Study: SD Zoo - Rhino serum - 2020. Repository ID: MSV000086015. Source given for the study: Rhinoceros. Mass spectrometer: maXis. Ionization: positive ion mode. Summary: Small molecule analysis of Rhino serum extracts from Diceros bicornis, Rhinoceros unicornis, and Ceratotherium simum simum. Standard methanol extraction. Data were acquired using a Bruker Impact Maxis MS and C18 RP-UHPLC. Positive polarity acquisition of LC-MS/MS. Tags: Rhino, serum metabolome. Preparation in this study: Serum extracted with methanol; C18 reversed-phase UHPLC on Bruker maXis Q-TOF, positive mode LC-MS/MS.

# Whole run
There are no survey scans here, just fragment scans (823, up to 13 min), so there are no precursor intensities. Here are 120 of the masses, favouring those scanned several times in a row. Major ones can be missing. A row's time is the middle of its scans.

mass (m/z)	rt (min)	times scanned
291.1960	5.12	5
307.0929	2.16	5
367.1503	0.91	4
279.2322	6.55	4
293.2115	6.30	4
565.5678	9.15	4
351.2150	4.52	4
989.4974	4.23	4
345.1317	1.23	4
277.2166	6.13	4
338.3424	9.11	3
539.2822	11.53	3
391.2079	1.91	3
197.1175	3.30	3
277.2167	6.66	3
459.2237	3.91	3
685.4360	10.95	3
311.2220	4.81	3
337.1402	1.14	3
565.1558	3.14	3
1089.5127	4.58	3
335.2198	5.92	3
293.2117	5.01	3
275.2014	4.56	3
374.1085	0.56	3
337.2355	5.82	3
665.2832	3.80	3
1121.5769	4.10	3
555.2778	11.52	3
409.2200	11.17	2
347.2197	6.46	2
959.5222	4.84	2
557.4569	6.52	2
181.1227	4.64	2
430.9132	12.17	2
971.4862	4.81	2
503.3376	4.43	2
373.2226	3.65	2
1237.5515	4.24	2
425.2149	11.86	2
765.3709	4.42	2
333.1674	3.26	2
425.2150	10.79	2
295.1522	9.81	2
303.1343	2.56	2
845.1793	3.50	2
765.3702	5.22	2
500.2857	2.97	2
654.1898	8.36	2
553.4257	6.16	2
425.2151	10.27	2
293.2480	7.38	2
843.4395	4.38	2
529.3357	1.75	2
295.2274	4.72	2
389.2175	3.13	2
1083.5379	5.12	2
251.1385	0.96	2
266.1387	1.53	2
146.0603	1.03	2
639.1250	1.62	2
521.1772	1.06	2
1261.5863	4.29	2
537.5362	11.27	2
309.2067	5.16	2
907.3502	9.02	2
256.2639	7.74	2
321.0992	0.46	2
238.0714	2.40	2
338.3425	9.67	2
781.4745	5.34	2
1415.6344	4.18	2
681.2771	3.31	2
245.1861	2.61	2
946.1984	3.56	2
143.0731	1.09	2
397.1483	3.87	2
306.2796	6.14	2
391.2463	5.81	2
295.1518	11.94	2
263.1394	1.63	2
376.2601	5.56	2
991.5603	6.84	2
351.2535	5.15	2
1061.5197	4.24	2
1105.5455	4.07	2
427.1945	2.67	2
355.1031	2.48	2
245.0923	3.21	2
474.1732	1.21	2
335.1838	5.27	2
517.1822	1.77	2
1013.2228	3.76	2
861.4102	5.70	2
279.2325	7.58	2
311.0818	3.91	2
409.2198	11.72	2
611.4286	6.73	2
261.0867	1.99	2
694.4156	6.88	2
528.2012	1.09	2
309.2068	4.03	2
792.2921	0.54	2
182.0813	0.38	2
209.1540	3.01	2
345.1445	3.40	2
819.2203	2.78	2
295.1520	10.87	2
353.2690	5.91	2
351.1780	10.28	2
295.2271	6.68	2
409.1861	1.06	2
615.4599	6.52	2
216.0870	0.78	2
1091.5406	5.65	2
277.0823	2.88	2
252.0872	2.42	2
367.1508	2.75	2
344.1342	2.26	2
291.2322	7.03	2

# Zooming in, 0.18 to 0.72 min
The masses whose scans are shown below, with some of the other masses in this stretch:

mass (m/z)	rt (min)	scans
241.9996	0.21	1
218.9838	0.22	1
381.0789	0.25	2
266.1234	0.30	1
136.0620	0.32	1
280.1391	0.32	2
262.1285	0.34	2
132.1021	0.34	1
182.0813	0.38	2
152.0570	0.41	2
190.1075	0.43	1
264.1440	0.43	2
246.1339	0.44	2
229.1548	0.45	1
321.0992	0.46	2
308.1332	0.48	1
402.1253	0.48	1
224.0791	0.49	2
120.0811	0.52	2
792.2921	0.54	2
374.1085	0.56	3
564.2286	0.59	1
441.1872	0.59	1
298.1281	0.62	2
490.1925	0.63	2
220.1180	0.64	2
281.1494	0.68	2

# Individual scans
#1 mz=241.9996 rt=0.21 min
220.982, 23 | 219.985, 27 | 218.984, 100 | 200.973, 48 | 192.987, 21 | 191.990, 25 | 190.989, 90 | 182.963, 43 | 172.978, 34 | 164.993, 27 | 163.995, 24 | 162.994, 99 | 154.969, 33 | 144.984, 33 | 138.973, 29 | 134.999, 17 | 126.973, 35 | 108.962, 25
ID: Reads as inorganic or metal-containing ion.

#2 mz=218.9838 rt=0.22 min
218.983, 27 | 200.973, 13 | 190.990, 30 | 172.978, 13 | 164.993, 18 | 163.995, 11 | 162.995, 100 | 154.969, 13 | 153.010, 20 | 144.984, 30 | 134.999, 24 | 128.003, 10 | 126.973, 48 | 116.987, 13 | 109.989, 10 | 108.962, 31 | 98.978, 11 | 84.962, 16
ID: Reads as inorganic or metal-containing ion.

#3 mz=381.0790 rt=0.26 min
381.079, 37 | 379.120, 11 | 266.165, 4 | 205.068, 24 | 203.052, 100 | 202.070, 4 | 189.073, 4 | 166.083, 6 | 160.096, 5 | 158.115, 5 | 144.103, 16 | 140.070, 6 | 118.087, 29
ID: By mass alone: 144.103 C7H14NO2+, 118.087 C5H12NO2+.

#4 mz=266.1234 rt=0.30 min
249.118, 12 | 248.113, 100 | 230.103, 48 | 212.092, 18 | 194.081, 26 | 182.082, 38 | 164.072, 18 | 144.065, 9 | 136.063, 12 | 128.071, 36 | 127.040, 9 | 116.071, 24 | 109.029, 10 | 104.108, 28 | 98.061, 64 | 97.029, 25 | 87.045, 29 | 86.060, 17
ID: Ion C10H20NO7+, likely [M+H]+ of C10H19NO7; structure open.
Ranked candidates for C10H19NO7 [M+H]+: 1-[(3-carboxypropyl)amino]-1-deoxy-fructofuranose, O=C(O)CCCNCC1(O)OC(CO)C(O)C1O (0.30); O=C(O)CCCNCC1(O)OCC(O)C(O)C1O (0.09); O=C(O)CCCNC1C(O)OC(CO)C(O)C1O (0.06); O=C(O)CCCNCC(=O)C(O)C(O)C(O)CO (0.04); O=C(O)CCCNCC1OC(O)(CO)C(O)C1O (0.03); something else (0.48)
Peak formulas, by exact mass: 86.060: C4H8NO+; 87.045: C4H7O2+; 97.029: C5H5O2+; 98.061: C5H8NO+; 104.108: C5H14NO+; 109.029: C6H5O2+; 116.071: C5H10NO2+; 127.040: C6H7O3+; 128.071: C6H10NO2+; 164.072: C9H10NO2+; 182.082: C9H12NO3+; 194.081: C10H12NO3+; 212.092: C10H14NO4+ loss of 3 H2O; 230.103: C10H16NO5+ loss of 2 H2O

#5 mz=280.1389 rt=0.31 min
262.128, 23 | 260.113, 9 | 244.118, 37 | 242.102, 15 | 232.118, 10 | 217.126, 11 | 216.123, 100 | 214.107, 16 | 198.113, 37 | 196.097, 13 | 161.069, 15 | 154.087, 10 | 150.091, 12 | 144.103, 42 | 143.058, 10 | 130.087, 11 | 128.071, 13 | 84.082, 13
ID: Ion C11H22NO7+, likely [M+H]+ of C11H21NO7; structure open.
Ranked candidates for C11H21NO7 [M+H]+: CC(C)C(NCC(=O)C(O)C(O)C(O)CO)C(=O)O (0.22); N-(1-Deoxy-1-fructosyl)valine, CC(C)C(NCC1(O)OC(CO)C(O)C1O)C(=O)O (0.20); N-(1-deoxy-fructopyranos-1-yl)-valine betaine, CC(C)C(NCC1(O)OCC(O)C(O)C1O)C(=O)O (0.19); CC(C)C(NC(C=O)C(O)C(O)C(O)CO)C(=O)O (0.08); something else (0.31)
Peak formulas, by exact mass: 84.082: C5H10N+; 128.071: C6H10NO2+; 130.087: C6H12NO2+; 144.103: C7H14NO2+; 150.091: C9H12NO+; 154.087: C8H12NO2+; 196.097: C10H14NO3+; 198.113: C10H16NO3+; 214.107: C10H16NO4+; 216.123: C10H18NO4+ loss of CH2O2 + H2O; 232.118: C10H18NO5+ loss of CH4O2; 244.118: C11H18NO5+ loss of 2 H2O

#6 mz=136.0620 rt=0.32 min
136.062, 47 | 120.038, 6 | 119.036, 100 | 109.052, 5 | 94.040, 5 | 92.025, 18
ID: Level 2: Adenine | C5H5N5 | [M+H]+ | Nc1ncnc2[nH]cnc12 Stereochemistry is not determined.
Peak formulas, by exact mass: 92.025: C4H2N3+ loss of CH4N2; 94.040: C4H4N3+ loss of CH2N2; 109.052: C4H5N4+ loss of HCN; 119.036: C5H3N4+ loss of NH3; 136.062: C5H6N5+ (precursor)

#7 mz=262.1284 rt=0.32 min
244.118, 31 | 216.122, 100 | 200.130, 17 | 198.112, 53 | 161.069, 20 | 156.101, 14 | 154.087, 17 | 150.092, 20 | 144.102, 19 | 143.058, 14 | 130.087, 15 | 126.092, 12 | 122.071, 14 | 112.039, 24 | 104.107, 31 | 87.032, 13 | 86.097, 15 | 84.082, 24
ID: Comes out with scan 5, and together they fit one molecule, C11H21NO7, as [M+H]+ there and [M+H-H2O]+ here. So this ion is probably C11H20NO6+.
Ranked candidates for C11H21NO7 [M+H-H2O]+: CC(C)C(NCC(=O)C(O)C(O)C(O)CO)C(=O)O (0.14); N-(1-deoxy-fructopyranos-1-yl)-valine betaine, CC(C)C(NCC1(O)OCC(O)C(O)C1O)C(=O)O (0.08); N-(1-Deoxy-1-fructosyl)valine, CC(C)C(NCC1(O)OC(CO)C(O)C1O)C(=O)O (0.07); something else (0.71)
Peak formulas, by exact mass: 84.082: C5H10N+; 86.097: C5H12N+; 104.107: C5H14NO+; 112.039: C5H6NO2+; 126.092: C7H12NO+; 130.087: C6H12NO2+; 144.102: C7H14NO2+; 150.092: C9H12NO+; 154.087: C8H12NO2+; 200.130: C10H18NO3+ loss of CH2O3; 244.118: C11H18NO5+ loss of H2O

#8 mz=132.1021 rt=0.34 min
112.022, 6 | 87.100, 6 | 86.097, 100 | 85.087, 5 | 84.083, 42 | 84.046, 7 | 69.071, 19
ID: [M+H]+ of C6H13NO2; a weak lead is Leucine, CC(C)CC(N)C(=O)O or something close to it. A better scan would help confirm this.
Peak formulas, by exact mass: 69.071: C5H9+ loss of CH5NO2; 86.097: C5H12N+ loss of CH2O2

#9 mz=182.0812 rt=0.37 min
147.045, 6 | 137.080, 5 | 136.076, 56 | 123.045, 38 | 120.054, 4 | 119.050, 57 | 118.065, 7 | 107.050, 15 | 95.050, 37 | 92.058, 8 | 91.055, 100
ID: Level 2: Tyrosine | C9H11NO3 | [M+H]+ | NC(Cc1ccc(O)cc1)C(=O)O A positional isomer or stereoisomer could give the same spectrum.
Peak formulas, by exact mass: 91.055: C7H7+ benzyl/tropylium; 95.050: C6H7O+ from *c1ccc(O)cc1; 107.050: C7H7O+ hydroxybenzyl; 118.065: C8H8N+ loss of CH2O2 + H2O; 119.050: C8H7O+ loss of CH5NO2; 123.045: C7H7O2+ loss of C2H5NO; 136.076: C8H10NO+ tyrosine immonium; 147.045: C9H7O2+ loss of H2O + NH3

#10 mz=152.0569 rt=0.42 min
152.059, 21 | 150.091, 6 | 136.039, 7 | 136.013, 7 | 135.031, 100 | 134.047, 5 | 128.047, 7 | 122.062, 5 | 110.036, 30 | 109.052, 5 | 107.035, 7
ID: Ion formula C5H6N5O+; adduct and structure open.
Peak formulas, by exact mass: 107.035: C4H3N4+ loss of CH3NO; 109.052: C4H5N4+ loss of HNCO; 110.036: C4H4N3O+ loss of CH2N2; 134.047: C5H4N5+ loss of H2O; 135.031: C5H3N4O+ loss of NH3

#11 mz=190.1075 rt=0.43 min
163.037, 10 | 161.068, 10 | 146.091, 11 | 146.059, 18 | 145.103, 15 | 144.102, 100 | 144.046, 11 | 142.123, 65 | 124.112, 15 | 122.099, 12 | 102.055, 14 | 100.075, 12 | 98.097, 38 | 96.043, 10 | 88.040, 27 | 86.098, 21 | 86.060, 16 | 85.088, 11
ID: Ion formula C8H16NO4+; adduct and structure open.
Peak formulas, by exact mass: 86.060: C4H8NO+; 86.098: C5H12N+; 88.040: C3H6NO2+; 98.097: C6H12N+ loss of C2H4O4; 100.075: C5H10NO+ loss of C3H6O3; 102.055: C4H8NO2+ loss of C4H8O2; 144.102: C7H14NO2+ loss of CH2O2

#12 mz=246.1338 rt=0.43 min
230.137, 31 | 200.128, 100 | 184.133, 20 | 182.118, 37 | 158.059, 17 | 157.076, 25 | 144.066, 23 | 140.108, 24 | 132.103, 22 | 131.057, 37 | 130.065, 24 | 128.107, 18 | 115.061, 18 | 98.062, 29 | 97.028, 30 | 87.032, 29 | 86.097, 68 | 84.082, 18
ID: Ion formula C11H20NO5+; adduct and structure open.
Peak formulas, by exact mass: 86.097: C5H12N+; 97.028: C5H5O2+; 128.107: C7H14NO+; 130.065: C9H8N+; 132.103: C6H14NO2+; 140.108: C8H14NO+; 144.066: C6H10NO3+; 182.118: C10H16NO2+ loss of CH2O2 + H2O; 184.133: C10H18NO2+ loss of CH2O3

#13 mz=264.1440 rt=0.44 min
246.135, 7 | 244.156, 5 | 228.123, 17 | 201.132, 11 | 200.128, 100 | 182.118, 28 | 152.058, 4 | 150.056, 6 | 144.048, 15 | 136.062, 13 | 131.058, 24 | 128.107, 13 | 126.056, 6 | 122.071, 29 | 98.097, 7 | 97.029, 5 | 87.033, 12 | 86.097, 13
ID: Ion C11H22NO6+, likely [M+H]+ of C11H21NO6; structure open.
Ranked candidates for C11H21NO6 [M+H]+: CC(C)CC(NCC(=O)C(O)C(O)CO)C(=O)O (0.19); CC(C)CC(NCC1(O)OCC(O)C1O)C(=O)O (in silico) (0.16); something else (0.65)
Peak formulas, by exact mass: 86.097: C5H12N+; 97.029: C5H5O2+; 98.097: C6H12N+; 126.056: C6H8NO2+; 128.107: C7H14NO+; 150.056: C8H8NO2+; 182.118: C10H16NO2+; 200.128: C10H18NO3+ loss of CH2O2 + H2O; 246.135: C11H20NO5+ loss of H2O

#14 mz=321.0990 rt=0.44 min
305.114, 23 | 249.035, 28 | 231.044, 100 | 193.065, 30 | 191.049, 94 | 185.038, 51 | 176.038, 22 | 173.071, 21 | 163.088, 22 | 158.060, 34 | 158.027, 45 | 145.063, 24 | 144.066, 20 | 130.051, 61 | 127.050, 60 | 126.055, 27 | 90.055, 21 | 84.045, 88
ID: Ranked ion formulas (unconfirmed): C17H13N4O3+ 0.14. By mass alone: 130.051 C5H8NO3+, 90.055 C3H8NO2+, 84.045 C4H6NO+. Often a marker: 84.045 (glutamate or glutamine fragment); isomers are possible.

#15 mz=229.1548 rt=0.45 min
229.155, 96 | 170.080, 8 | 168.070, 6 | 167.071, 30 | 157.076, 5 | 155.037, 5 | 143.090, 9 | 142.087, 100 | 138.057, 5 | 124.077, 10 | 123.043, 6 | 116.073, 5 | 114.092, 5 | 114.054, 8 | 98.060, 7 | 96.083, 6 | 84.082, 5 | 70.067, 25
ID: Ion C11H21N2O3+, likely [M+H]+ of C11H20N2O3; structure open. A better scan would help confirm this.
Ranked candidates for C11H17NO3 [M+NH4]+: isoproterenol, CC(C)NCC(O)c1ccc(O)c(O)c1 (0.14); something else (0.86)
Peak formulas, by exact mass: 84.082: C5H10N+; 98.060: C5H8NO+; 114.054: C5H8NO2+; 114.092: C6H12NO+; 124.077: C7H10NO+; 142.087: C7H12NO2+ loss of C4H9NO; 229.155: C11H21N2O3+ (precursor)

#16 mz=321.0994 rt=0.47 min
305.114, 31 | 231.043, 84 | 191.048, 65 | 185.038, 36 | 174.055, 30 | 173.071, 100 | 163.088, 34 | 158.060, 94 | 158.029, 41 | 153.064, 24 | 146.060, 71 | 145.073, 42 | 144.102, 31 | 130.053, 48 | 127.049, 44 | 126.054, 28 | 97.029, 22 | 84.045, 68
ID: By mass alone: 97.029 C5H5O2+, 84.045 C4H6NO+. Often a marker: 84.045 (glutamate or glutamine fragment); isomers are possible.

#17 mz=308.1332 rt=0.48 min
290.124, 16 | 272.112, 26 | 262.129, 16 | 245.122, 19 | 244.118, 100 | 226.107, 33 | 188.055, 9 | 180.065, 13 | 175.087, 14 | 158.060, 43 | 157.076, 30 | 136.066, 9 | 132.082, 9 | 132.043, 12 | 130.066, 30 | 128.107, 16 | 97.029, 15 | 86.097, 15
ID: Tentative composition C12H22NO8+. A better scan would help confirm this.
Peak formulas, by exact mass: 86.097: C5H12N+; 97.029: C5H5O2+; 128.107: C7H14NO+; 130.066: C9H8N+; 188.055: C7H10NO5+; 244.118: C11H18NO5+ loss of CH2O2 + H2O; 262.129: C11H20NO6+ loss of CH2O2; 290.124: C12H20NO7+ loss of H2O

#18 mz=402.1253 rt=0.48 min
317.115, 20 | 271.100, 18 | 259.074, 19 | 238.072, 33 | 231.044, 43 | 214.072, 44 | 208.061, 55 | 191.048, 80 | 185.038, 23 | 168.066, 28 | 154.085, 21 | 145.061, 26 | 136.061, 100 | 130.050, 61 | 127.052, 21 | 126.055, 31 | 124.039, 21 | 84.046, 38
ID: By mass alone: 145.061 C5H9N2O3+, 126.055 C6H8NO2+.

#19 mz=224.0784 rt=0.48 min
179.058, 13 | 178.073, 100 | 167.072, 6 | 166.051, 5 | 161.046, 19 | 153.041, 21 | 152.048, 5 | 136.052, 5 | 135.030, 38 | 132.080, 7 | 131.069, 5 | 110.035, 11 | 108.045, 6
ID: Ion C8H10N5O3+, likely [M+H]+ of C8H9N5O3; structure open. Class: Carboxylic acids and derivatives.
Ranked candidates for C8H9N5O3 [M+H]+: 2-[(6-oxo-1,7-dihydropurin-2-yl)amino]propanoic acid, CC(Nc1nc2nc[nH]c2c(=O)[nH]1)C(=O)O (0.47); N2-Carboxyethyl-guanine, O=C(O)CCNc1nc2nc[nH]c2c(=O)[nH]1 (0.08); something else (0.45)
Peak formulas, by exact mass: 108.045: C6H6NO+; 110.035: C4H4N3O+; 136.052: C6H6N3O+ loss of C2H4N2O2; 153.041: C5H5N4O2+ loss of C3H5NO; 161.046: C7H5N4O+ loss of CH5NO2; 178.073: C7H8N5O+ loss of CH2O2; 179.058: C7H7N4O2+ loss of CH3NO

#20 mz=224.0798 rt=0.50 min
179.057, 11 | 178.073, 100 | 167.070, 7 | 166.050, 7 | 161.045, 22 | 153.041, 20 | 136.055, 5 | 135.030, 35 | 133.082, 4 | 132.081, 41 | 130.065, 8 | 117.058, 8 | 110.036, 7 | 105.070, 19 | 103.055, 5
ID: By mass alone: 132.081 C9H10N+, 130.065 C9H8N+, 105.070 C8H9+.

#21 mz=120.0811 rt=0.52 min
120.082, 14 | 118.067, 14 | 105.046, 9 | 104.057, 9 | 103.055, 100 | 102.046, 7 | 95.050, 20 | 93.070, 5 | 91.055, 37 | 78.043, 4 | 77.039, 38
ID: Ion formula C8H10N+; adduct and structure open.
Peak formulas, by exact mass: 77.039: C6H5+ loss of C2H5N; 91.055: C7H7+ loss of CH3N; 93.070: C7H9+ loss of HCN; 103.055: C8H7+ loss of NH3; 120.082: C8H10N+ (precursor)

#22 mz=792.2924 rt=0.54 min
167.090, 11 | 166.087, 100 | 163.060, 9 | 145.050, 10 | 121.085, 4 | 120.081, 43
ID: By mass alone: 145.050 C6H9O4+, 120.081 C8H10N+. Often a marker: 120.081 (phenylalanine immonium); isomers are possible.

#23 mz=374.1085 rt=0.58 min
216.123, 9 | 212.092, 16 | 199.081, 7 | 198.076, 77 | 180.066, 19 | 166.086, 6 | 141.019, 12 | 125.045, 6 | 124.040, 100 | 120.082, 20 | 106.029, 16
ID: Ion C15H20NO10+, likely [M+H]+ of C15H19NO10; structure open.
Ranked candidates for C15H19NO10 [M+H]+: O=C(OCC(O)COC1OC(C(=O)O)C(O)C(O)C1O)c1cccnc1 (in silico) (0.15); O=C(OCC(CO)OC1OC(C(=O)O)C(O)C(O)C1O)c1cccnc1 (in silico) (0.06); something else (0.79)
Peak formulas, by exact mass: 106.029: C6H4NO+; 124.040: C6H6NO2+; 141.019: C6H5O4+; 180.066: C9H10NO3+; 212.092: C10H14NO4+

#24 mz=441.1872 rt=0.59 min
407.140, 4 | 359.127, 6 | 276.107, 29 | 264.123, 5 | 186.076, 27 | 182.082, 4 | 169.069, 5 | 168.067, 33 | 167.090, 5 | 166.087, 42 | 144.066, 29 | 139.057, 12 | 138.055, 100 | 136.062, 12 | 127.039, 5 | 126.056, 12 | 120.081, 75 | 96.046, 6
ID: Ion C20H29N2O9+, likely [M+H]+ of C20H28N2O9; structure open.
Peak formulas, by exact mass: 96.046: C5H6NO+; 120.081: C8H10N+; 126.056: C6H8NO2+; 127.039: C6H7O3+; 138.055: C7H8NO2+; 144.066: C6H10NO3+; 166.087: C9H12NO2+; 168.067: C8H10NO3+; 182.082: C9H12NO3+; 186.076: C8H12NO4+

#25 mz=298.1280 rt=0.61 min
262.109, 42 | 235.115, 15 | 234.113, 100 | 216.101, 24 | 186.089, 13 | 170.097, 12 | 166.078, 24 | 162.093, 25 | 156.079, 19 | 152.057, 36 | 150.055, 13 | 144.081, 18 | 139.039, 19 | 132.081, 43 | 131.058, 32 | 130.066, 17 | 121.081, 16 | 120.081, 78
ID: Ion C14H20NO6+, likely [M+H]+ of C14H19NO6; structure open.
Ranked candidates for C14H19NO6 [M+H]+: O=C(O)C(Cc1ccccc1)NCC1(O)OCC(O)C1O (0.28); O=CC(NC(Cc1ccccc1)C(=O)O)C(O)C(O)CO (in silico) (0.05); O=C(O)C(Cc1ccccc1)N=CC(O)C(O)C(O)CO (in silico) (0.03); something else (0.64)
Peak formulas, by exact mass: 120.081: C8H10N+; 130.066: C9H8N+; 132.081: C9H10N+; 139.039: C7H7O3+; 144.081: C10H10N+; 150.055: C8H8NO2+; 152.057: C4H10NO5+; 162.093: C10H12NO+; 166.078: C13H10+•; 170.097: C12H12N+; 234.113: C13H16NO3+ loss of CH2O2 + H2O; 262.109: C14H16NO4+ loss of 2 H2O

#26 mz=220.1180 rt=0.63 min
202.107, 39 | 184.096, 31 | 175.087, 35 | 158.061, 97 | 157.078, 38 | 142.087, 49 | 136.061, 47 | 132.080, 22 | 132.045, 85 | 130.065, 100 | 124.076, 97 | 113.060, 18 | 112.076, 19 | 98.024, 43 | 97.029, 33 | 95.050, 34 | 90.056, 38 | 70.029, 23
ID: Likely pantothenic acid, CC(C)(CO)C(O)C(=O)NCCC(=O)O (C9H17NO5, [M+H]+).
Ranked candidates for C9H17NO5 [M+H]+: pantothenic acid, CC(C)(CO)C(O)C(=O)NCCC(=O)O (0.79); 3-[(3,5-dihydroxy-3-methylpentanoyl)amino]propanoic acid, CC(O)(CCO)CC(=O)NCCC(=O)O (0.03); something else (0.18)
Peak formulas, by exact mass: 70.029: C3H4NO+; 90.056: C3H8NO2+; 95.050: C6H7O+; 97.029: C5H5O2+; 98.024: C4H4NO2+; 112.076: C6H10NO+; 113.060: C6H9O2+; 124.076: C7H10NO+; 130.065: C9H8N+; 132.045: C8H6NO+; 136.061: C4H10NO4+ loss of C5H8O; 142.087: C7H12NO2+ loss of C2H6O3

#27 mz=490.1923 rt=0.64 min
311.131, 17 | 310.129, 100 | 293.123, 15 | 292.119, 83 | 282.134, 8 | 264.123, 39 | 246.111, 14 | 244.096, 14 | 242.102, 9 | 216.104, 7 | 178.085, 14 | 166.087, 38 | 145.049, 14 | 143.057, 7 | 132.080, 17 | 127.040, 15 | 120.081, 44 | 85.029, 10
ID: Ion C21H32NO12+, likely [M+H]+ of C21H31NO12; structure open. Class: Carboxylic acids and derivatives.
Ranked candidates for C21H31NO12 [M+H]+: O=C(O)C(Cc1ccccc1)NCC1(O)OCC(O)C(OC2OC(CO)C(O)C(O)C2O)C1O (0.24); O=C(O)C(Cc1ccccc1)NCC1(O)OC(CO)C(OC2OC(CO)C(O)C(O)C2O)C1O (in silico) (0.06); something else (0.70)
Peak formulas, by exact mass: 85.029: C4H5O2+; 120.081: C8H10N+; 127.040: C6H7O3+; 145.049: C6H9O4+; 166.087: C9H12NO2+; 244.096: C11H16O6+•; 282.134: C14H20NO5+; 292.119: C15H18NO5+; 310.129: C15H20NO6+

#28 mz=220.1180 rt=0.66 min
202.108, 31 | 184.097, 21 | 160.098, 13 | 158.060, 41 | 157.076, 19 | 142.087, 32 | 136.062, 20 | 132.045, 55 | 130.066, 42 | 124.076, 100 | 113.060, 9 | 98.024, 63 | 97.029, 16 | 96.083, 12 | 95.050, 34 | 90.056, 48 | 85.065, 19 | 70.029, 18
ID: Likely pantothenic acid, CC(C)(CO)C(O)C(=O)NCCC(=O)O (C9H17NO5, [M+H]+).
Ranked candidates for C9H17NO5 [M+H]+: pantothenic acid, CC(C)(CO)C(O)C(=O)NCCC(=O)O (0.81); 3-[(3,5-dihydroxy-3-methylpentanoyl)amino]propanoic acid, CC(O)(CCO)CC(=O)NCCC(=O)O (0.03); something else (0.16)
Peak formulas, by exact mass: 70.029: C3H4NO+; 85.065: C5H9O+; 90.056: C3H8NO2+; 95.050: C6H7O+; 97.029: C5H5O2+; 98.024: C4H4NO2+; 113.060: C6H9O2+; 124.076: C7H10NO+; 130.066: C9H8N+; 132.045: C8H6NO+; 142.087: C7H12NO2+ loss of C2H6O3; 160.098: C7H14NO3+ from *CNC(=O)C(O)C(C)(C)CO; 184.097: C9H14NO3+ loss of 2 H2O; 202.108: C9H16NO4+ loss of H2O

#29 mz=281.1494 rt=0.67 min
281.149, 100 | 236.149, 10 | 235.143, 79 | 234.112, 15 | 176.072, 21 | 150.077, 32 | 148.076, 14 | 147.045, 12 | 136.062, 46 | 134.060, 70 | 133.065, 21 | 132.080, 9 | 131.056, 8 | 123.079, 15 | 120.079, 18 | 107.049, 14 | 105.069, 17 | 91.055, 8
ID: By mass alone: 91.055 C7H7+.

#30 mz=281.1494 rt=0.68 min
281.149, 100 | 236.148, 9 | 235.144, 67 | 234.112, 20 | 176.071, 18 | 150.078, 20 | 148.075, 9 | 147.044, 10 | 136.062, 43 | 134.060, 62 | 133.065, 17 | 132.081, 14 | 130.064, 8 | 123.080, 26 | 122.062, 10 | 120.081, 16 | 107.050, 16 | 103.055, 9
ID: Mass differences fit CH2O2 to 235.144. By mass alone: 150.078 C6H8N5+, 132.081 C9H10N+, 120.081 C8H10N+, 103.055 C8H7+. Often a marker: 120.081 (phenylalanine immonium); isomers are possible.

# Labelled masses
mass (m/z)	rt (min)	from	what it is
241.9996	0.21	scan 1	probably an inorganic or metal-containing ion
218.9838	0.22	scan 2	probably an inorganic or metal-containing ion
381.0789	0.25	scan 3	unknown
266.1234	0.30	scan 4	probably C10H19NO7 [M+H]+
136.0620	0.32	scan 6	putatively Adenine, C5H5N5 [M+H]+
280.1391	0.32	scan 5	probably C11H21NO7 [M+H]+
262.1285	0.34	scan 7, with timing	probably [M+H-H2O]+ of the molecule that gives 280.1391 (C11H21NO7)
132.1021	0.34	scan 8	tentatively Leucine or an isomer, C6H13NO2 [M+H]+
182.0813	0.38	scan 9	putatively Tyrosine, C9H11NO3 [M+H]+
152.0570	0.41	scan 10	C5H6N5O+
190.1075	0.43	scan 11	C8H16NO4+
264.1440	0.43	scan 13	probably C11H21NO6 [M+H]+
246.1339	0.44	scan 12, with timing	probably [M+H-H2O]+ of the molecule that gives 264.1440 (C11H21NO6)
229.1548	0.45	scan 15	probably C11H20N2O3 [M+H]+
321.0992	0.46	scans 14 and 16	unknown
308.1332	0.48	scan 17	tentatively C12H22NO8+
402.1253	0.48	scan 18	unknown
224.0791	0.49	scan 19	probably C8H9N5O3 [M+H]+
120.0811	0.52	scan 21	C8H10N+
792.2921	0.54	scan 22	unknown
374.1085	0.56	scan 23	probably C15H19NO10 [M+H]+
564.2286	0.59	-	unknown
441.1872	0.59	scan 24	probably C20H28N2O9 [M+H]+
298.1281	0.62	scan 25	probably C14H19NO6 [M+H]+
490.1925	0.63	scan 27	probably C21H31NO12 [M+H]+
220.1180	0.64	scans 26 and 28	likely pantothenic acid, C9H17NO5 [M+H]+
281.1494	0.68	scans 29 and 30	unknown

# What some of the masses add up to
- At 0.32 min, 2 masses probably come from one molecule, C11H21NO7: 280.1391 [M+H]+ and 262.1285 [M+H-H2O]+.
- At 0.43 min, 2 masses probably come from one molecule, C11H21NO6: 264.1440 [M+H]+ and 246.1339 [M+H-H2O]+.